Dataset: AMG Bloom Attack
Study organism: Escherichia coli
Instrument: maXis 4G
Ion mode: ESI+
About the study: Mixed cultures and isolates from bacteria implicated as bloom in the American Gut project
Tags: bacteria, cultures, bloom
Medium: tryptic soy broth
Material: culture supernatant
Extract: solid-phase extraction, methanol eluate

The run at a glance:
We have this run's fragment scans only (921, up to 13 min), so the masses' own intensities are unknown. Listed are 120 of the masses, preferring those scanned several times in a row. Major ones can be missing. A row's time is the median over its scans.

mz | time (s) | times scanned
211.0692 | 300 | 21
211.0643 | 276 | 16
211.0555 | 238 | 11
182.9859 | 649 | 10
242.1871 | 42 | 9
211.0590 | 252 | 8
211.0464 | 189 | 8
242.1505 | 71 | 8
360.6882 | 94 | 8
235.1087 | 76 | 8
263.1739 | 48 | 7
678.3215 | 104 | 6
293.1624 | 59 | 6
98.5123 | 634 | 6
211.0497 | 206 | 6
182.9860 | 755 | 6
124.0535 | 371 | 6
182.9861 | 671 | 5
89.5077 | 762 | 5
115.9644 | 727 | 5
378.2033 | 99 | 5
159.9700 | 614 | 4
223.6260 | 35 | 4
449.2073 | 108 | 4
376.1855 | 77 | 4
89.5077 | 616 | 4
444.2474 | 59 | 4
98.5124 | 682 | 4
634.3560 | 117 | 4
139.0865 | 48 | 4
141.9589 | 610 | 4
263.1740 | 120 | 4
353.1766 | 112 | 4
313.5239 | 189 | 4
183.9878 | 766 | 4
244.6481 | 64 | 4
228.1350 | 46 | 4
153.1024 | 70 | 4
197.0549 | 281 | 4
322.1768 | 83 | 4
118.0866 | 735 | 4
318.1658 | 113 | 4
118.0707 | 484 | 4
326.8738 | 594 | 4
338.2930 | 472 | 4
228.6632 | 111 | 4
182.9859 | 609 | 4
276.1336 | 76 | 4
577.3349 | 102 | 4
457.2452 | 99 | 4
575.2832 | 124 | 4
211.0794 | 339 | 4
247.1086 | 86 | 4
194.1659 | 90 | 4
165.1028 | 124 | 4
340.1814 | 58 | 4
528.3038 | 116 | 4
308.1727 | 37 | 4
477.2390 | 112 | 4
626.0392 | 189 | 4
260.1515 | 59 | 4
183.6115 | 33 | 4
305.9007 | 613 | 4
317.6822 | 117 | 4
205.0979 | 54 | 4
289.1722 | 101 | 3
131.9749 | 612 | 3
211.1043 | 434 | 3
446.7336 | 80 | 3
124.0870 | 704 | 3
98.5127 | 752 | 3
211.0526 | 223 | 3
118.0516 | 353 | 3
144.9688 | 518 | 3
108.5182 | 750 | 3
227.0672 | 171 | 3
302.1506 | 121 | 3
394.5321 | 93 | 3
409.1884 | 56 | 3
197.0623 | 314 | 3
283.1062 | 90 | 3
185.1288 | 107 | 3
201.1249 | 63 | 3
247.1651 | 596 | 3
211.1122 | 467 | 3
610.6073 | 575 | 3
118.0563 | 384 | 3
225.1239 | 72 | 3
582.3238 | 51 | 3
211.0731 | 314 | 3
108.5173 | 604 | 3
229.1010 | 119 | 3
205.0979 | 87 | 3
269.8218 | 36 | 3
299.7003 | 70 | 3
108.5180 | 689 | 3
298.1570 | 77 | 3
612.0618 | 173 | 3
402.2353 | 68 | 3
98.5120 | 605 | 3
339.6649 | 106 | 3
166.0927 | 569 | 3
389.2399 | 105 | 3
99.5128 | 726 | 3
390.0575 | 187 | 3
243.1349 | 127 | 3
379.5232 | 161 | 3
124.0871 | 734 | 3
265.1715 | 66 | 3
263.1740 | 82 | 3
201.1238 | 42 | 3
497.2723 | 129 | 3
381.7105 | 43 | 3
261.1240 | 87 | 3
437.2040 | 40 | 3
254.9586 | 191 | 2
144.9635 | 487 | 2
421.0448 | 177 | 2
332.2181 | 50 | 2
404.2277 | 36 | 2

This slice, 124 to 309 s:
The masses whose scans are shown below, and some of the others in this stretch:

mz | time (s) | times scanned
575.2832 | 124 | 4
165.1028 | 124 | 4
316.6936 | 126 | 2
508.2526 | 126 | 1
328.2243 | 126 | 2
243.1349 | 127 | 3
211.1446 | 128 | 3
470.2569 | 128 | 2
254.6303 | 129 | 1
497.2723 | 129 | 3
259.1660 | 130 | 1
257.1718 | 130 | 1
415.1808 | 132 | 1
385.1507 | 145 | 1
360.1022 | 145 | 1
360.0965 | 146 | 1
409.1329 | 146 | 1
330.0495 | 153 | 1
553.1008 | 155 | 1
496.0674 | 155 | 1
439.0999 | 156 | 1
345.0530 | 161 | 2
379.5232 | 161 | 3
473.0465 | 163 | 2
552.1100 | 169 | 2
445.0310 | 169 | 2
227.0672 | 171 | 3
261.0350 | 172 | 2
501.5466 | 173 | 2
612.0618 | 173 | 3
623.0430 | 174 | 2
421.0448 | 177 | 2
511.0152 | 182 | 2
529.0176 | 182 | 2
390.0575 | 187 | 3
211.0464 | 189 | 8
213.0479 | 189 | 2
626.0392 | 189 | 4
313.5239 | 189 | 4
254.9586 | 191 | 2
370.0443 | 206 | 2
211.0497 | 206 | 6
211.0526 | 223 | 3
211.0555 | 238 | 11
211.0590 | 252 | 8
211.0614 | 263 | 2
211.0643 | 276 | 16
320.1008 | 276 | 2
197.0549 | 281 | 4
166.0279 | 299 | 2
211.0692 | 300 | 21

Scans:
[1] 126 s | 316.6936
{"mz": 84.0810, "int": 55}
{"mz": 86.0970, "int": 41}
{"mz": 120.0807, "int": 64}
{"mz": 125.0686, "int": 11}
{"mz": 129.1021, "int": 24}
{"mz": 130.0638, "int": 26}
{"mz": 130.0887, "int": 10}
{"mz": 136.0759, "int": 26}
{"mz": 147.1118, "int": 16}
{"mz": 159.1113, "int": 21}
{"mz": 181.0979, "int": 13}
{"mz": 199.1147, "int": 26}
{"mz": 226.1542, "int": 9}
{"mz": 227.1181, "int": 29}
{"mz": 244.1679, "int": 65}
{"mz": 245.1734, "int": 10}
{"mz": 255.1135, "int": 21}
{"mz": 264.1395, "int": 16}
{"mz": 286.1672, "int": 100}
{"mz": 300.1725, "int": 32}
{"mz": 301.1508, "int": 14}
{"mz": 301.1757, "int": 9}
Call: Fragments with one fitting formula: 86.0970 C5H12N+, 84.0810 C5H10N+. Often a marker: 86.0970 (leucine or isoleucine immonium), 84.0810 (lysine or pipecolate immonium); isomers are possible. No formula scored well. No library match.

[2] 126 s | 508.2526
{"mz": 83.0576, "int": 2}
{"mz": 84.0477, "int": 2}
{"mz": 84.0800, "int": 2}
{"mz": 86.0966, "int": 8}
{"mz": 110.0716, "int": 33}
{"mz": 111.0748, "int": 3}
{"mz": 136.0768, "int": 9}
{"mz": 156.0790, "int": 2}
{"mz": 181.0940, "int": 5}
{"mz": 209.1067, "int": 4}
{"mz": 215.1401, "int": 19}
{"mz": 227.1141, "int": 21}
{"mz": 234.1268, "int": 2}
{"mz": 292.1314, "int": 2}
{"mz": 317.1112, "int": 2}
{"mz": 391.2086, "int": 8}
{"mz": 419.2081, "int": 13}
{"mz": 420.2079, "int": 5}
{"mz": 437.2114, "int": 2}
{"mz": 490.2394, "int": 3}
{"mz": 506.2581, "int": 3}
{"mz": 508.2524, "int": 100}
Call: Tentative composition C22H34N7O7+.
Assigned peaks:
84.0800: C5H10N+
86.0966: C5H12N+
110.0716: C5H8N3+
136.0768: C8H10NO+
156.0790: C11H10N+
209.1067: C14H13N2+
215.1401: C10H19N2O3+
234.1268: C17H16N+
391.2086: C18H27N6O4+
437.2114: C19H29N6O6+
490.2394: C22H32N7O6+
508.2524: C22H34N7O7+ precursor

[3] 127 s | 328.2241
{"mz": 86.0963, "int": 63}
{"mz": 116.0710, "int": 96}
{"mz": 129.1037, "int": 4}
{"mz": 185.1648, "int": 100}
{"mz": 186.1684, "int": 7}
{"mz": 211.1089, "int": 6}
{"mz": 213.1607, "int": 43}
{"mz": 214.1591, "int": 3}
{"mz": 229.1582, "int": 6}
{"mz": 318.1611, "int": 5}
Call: Likely formula C16H29N3O4 ([M+H]+, ion C16H30N3O4+).
Structure candidates for C16H29N3O4 [M+H]+, most likely first:
10% Ile-Val-Pro, CCC(C)C(N)C(=O)NC(C(=O)N1CCCC1C(=O)O)C(C)C
8% Val-Ile-Pro, CCC(C)C(NC(=O)C(N)C(C)C)C(=O)N1CCCC1C(=O)O
6% Leu-Val-Pro, CC(C)CC(N)C(=O)NC(C(=O)N1CCCC1C(=O)O)C(C)C
4% Val-Leu-Pro, CC(C)CC(NC(=O)C(N)C(C)C)C(=O)N1CCCC1C(=O)O
72% other
Assigned peaks:
86.0963: C5H12N+
116.0710: C5H10NO2+
185.1648: C10H21N2O+
211.1089: C10H15N2O3+
213.1607: C11H21N2O2+

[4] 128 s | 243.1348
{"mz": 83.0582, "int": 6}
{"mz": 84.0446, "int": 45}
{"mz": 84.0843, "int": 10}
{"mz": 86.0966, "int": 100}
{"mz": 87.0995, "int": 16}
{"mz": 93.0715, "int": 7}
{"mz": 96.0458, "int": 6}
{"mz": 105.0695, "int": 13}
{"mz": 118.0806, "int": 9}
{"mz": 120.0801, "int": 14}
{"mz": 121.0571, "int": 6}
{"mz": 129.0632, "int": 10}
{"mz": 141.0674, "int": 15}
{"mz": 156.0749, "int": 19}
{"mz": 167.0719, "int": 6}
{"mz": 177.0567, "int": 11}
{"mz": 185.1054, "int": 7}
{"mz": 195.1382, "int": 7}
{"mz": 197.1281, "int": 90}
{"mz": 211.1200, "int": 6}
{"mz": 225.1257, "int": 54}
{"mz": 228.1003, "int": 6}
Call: Likely formula C11H18N2O4 ([M+H]+, ion C11H19N2O4+). Likely class: Carboxylic acids and derivatives. This scan alone may not settle the call.
Structure candidates for C11H18N2O4 [M+H]+, most likely first:
18% Pyroglutamylleucine, CC(C)CC(NC(=O)C1CCC(=O)N1)C(=O)O
5% PyroglutamylIsoleucine, CCC(C)C(NC(=O)C1CCC(=O)N1)C(=O)O
77% other
Assigned peaks:
84.0446: C4H6NO+
86.0966: C5H12N+
96.0458: C5H6NO+
105.0695: C8H9+
120.0801: C8H10N+
197.1281: C10H17N2O2+

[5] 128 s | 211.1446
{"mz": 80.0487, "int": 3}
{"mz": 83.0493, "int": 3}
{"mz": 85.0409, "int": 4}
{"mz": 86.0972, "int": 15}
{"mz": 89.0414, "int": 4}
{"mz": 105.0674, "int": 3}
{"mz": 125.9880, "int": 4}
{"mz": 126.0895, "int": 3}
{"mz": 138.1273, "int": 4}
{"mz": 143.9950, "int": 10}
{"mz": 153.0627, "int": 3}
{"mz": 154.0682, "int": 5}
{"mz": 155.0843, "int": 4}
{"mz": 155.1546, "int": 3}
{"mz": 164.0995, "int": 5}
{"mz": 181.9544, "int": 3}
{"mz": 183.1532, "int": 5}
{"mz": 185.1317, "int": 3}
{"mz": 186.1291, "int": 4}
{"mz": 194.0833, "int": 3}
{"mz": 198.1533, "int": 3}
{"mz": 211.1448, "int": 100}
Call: Likely formula C11H18N2O2 ([M+H]+, ion C11H19N2O2+).

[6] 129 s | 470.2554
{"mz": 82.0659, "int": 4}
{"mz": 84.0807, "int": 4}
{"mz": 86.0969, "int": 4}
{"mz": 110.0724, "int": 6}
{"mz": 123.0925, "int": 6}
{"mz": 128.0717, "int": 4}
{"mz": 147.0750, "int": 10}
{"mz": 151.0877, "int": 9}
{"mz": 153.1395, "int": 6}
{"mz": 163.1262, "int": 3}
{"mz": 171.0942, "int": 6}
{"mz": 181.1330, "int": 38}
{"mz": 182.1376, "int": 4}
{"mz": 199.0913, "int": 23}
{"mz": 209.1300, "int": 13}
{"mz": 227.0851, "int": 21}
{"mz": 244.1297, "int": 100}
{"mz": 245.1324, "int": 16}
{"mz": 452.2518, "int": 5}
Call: Fragments with one fitting formula: 153.1395 C9H17N2+, 147.0750 C5H11N2O3+, 123.0925 C7H11N2+. No formula scored well. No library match.

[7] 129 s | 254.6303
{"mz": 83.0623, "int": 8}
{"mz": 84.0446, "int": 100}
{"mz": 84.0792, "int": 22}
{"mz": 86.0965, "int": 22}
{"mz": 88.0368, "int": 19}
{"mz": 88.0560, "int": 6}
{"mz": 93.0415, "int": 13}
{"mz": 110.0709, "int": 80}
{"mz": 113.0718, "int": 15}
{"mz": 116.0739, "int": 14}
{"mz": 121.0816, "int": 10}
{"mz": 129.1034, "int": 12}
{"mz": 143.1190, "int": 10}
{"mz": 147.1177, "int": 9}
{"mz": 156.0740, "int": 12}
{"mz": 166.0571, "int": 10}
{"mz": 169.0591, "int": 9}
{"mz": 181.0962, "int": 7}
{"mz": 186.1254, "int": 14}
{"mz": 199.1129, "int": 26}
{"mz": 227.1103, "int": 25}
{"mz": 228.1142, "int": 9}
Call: No formula scored well. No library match.

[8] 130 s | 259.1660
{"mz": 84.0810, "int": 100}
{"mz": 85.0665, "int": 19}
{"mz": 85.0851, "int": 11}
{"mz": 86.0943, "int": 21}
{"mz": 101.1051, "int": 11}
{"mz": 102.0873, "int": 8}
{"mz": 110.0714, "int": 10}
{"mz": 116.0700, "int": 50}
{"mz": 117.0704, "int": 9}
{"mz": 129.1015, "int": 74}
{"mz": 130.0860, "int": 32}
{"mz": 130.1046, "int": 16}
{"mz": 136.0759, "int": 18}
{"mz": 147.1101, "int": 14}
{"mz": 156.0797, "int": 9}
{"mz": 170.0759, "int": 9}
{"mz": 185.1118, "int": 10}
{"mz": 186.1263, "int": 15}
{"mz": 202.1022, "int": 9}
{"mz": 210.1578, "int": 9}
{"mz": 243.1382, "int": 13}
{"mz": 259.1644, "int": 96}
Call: Likely formula C12H22N2O4 ([M+H]+, ion C12H23N2O4+). This scan alone may not settle the call.
Structure candidates for C12H22N2O4 [M+H]+, most likely first:
27% N6-Cyclopentyloxycarbon-yl-lysine (Cyc), NC(CCCCNC(=O)OC1CCCC1)C(=O)O
73% other
Assigned peaks:
84.0810: C5H10N+
116.0700: C5H10NO2+
129.1015: C6H13N2O+
130.0860: C6H12NO2+
136.0759: C8H10NO+
156.0797: C11H10N+
259.1644: C12H23N2O4+ precursor

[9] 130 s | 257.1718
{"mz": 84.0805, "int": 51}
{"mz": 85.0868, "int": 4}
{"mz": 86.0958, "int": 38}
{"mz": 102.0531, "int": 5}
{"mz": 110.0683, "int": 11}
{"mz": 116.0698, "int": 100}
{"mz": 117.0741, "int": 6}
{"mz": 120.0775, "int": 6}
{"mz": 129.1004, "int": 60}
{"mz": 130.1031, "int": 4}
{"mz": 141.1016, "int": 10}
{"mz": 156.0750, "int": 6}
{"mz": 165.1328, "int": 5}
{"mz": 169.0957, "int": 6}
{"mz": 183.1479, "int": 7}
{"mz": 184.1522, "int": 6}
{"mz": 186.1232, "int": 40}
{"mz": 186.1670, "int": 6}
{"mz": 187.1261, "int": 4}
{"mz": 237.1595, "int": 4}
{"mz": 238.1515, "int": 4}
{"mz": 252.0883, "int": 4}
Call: Fragments with one fitting formula: 86.0958 C5H12N+, 84.0805 C5H10N+. Often a marker: 86.0958 (leucine or isoleucine immonium), 84.0805 (lysine or pipecolate immonium); isomers are possible. No formula scored well. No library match.

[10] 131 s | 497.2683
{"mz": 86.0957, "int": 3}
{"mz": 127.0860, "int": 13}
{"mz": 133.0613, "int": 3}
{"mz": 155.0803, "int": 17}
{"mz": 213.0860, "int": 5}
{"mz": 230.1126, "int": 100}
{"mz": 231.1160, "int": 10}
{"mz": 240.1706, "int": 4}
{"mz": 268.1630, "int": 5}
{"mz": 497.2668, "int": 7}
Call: [M+H]+ of C22H36N6O7; a weak lead is CCC(C)C(NC(=O)C1CCCN1C(=O)CN)C(=O)N1CCCC1C(=O)NC(CC(N)=O)C(=O)O or something close to it. Likely class: Polypeptides.
Assigned peaks:
127.0860: C6H11N2O+
155.0803: C7H11N2O2+
230.1126: C9H16N3O4+

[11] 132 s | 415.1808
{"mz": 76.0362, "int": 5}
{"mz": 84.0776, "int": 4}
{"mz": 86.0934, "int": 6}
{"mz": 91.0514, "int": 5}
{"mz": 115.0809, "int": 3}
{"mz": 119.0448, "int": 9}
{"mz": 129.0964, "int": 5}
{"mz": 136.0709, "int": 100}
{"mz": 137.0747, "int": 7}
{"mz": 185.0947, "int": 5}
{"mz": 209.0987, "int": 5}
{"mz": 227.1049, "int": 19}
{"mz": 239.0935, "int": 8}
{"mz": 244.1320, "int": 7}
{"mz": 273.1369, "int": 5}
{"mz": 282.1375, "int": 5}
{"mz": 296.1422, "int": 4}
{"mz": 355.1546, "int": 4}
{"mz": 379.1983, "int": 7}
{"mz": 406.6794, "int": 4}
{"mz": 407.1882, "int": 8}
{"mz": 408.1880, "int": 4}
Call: Candidate ion formulas, none certain: C21H27N4O3S+ 0.13. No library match.

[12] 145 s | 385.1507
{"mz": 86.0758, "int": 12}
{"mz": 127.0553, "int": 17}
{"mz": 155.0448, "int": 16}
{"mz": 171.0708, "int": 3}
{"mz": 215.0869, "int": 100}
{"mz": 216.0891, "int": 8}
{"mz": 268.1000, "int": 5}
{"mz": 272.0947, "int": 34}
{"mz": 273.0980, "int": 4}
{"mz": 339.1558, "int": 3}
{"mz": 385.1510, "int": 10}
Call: Candidate ion formulas, none certain: C19H21N4O5+ 0.28. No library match.

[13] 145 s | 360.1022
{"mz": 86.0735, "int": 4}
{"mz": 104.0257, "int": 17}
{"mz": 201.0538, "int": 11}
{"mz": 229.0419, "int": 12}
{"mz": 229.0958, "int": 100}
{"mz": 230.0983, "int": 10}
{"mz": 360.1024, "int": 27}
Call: Candidate ion formulas, none certain: C17H18N3O4S+ 0.81. The first would be C17H17N3O4S as [M+H]+. Assuming C17H18N3O4S+: assigned product ions: 229.0958 C13H13N2O2+, 229.0419 C12H9N2OS+, 201.0538 C12H9O3+. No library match.

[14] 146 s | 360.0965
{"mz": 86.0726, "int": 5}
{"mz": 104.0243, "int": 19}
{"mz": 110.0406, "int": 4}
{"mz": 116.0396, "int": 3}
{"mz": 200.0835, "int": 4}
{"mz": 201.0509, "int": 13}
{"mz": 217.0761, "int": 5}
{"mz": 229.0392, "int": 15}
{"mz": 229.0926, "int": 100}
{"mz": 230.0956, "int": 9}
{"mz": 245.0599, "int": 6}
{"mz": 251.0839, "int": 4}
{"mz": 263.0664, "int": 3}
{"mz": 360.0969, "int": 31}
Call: No formula scored well. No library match.

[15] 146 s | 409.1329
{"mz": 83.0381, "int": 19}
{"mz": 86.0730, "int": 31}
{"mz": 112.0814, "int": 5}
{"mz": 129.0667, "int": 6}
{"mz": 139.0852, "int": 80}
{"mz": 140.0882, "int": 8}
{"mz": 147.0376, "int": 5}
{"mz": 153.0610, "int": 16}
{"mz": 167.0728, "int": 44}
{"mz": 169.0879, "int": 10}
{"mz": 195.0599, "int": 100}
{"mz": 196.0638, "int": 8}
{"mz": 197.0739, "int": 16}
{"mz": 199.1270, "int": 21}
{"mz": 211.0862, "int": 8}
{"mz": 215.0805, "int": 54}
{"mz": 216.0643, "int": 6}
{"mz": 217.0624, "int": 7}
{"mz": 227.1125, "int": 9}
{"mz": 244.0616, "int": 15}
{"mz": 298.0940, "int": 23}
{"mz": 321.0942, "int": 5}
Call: Candidate ion formulas, none certain: C21H21N4O3S+ 0.10. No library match.

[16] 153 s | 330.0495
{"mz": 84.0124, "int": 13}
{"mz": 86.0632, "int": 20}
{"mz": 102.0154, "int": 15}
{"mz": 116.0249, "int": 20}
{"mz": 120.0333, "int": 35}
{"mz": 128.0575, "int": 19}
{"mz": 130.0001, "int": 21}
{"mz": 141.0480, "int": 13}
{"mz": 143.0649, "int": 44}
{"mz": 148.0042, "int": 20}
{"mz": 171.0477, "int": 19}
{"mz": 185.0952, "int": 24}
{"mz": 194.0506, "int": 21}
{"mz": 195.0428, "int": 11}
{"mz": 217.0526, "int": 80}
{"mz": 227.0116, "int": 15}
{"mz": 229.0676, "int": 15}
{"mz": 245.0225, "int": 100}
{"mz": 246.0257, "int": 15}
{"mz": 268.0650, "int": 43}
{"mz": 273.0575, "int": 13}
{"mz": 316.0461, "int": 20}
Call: No formula scored well. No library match.

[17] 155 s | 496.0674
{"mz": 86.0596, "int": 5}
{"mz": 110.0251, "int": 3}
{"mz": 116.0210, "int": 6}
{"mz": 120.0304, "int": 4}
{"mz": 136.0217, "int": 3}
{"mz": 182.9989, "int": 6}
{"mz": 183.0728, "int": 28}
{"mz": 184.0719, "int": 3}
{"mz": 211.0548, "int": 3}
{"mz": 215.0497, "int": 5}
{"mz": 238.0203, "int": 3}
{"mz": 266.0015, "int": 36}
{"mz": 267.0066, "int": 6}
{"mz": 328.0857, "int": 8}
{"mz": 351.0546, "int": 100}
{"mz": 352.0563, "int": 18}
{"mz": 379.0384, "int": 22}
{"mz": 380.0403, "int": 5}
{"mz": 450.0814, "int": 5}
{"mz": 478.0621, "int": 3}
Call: Reads as metal adduct ion.

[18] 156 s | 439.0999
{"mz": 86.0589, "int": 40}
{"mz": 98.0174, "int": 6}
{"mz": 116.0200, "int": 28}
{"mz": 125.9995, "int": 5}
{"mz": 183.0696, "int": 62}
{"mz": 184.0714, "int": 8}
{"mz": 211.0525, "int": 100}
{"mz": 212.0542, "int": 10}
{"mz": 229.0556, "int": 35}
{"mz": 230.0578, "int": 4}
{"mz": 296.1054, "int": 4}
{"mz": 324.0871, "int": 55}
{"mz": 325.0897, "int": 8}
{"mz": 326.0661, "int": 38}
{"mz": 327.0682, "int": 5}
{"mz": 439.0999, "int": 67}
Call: Fragments with one fitting formula: 86.0589 C4H8NO+. Candidate ion formulas, none certain: C19H23N2O6S2+ 0.09. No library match.

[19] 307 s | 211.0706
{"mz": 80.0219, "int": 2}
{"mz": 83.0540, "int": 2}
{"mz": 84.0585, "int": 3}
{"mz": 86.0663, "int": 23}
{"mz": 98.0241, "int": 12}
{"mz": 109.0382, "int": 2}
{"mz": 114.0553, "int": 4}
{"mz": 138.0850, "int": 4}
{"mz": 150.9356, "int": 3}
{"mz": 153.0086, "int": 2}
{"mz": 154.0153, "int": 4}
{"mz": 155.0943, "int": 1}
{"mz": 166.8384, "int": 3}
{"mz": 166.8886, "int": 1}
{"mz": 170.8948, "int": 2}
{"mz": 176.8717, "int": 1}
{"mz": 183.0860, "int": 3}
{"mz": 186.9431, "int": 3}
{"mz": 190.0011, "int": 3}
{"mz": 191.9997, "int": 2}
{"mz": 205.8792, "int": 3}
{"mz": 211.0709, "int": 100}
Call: Fragments with one fitting formula: 114.0553 C5H8NO2+, 98.0241 C4H4NO2+. No formula scored well. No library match.

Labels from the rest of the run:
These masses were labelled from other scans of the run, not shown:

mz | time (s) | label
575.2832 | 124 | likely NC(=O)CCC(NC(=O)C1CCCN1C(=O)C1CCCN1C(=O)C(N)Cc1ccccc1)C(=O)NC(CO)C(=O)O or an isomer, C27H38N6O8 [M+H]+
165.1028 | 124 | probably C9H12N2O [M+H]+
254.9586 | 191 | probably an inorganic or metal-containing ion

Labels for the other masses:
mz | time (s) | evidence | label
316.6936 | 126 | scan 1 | unknown
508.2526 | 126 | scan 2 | tentatively C22H34N7O7+
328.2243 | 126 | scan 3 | probably C16H29N3O4 [M+H]+
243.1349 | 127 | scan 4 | probably C11H18N2O4 [M+H]+
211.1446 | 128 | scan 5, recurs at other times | probably C11H18N2O2 [M+H]+ (perhaps background, or a peak's tail)
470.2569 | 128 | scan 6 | unknown
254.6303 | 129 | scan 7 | unknown
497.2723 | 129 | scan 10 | tentatively CCC(C)C(NC(=O)C1CCCN1C(=O)CN)C(=O)N1CCCC1C(=O)NC(CC(N)=O)C(=O)O or an isomer, C22H36N6O7 [M+H]+
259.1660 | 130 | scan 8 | probably C12H22N2O4 [M+H]+
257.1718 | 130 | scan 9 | unknown
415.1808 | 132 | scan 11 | unknown
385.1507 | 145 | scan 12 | unknown
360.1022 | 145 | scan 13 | unknown
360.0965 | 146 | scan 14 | unknown
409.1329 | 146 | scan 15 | unknown
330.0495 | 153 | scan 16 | unknown
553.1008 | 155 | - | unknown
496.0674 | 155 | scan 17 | probably a metal adduct ion
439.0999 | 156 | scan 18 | unknown
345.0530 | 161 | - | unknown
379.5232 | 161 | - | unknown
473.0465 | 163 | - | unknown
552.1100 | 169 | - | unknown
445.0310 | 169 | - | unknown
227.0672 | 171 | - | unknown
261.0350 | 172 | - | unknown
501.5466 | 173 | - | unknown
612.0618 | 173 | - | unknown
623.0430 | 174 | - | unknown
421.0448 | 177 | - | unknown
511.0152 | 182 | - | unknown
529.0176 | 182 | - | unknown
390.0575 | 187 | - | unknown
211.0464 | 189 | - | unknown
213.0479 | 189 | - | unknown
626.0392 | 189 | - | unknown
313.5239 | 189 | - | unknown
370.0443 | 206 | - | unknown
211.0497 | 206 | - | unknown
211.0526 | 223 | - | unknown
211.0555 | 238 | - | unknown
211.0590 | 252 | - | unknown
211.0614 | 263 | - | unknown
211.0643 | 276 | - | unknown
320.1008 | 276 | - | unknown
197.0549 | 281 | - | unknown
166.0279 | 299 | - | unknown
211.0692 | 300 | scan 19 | unknown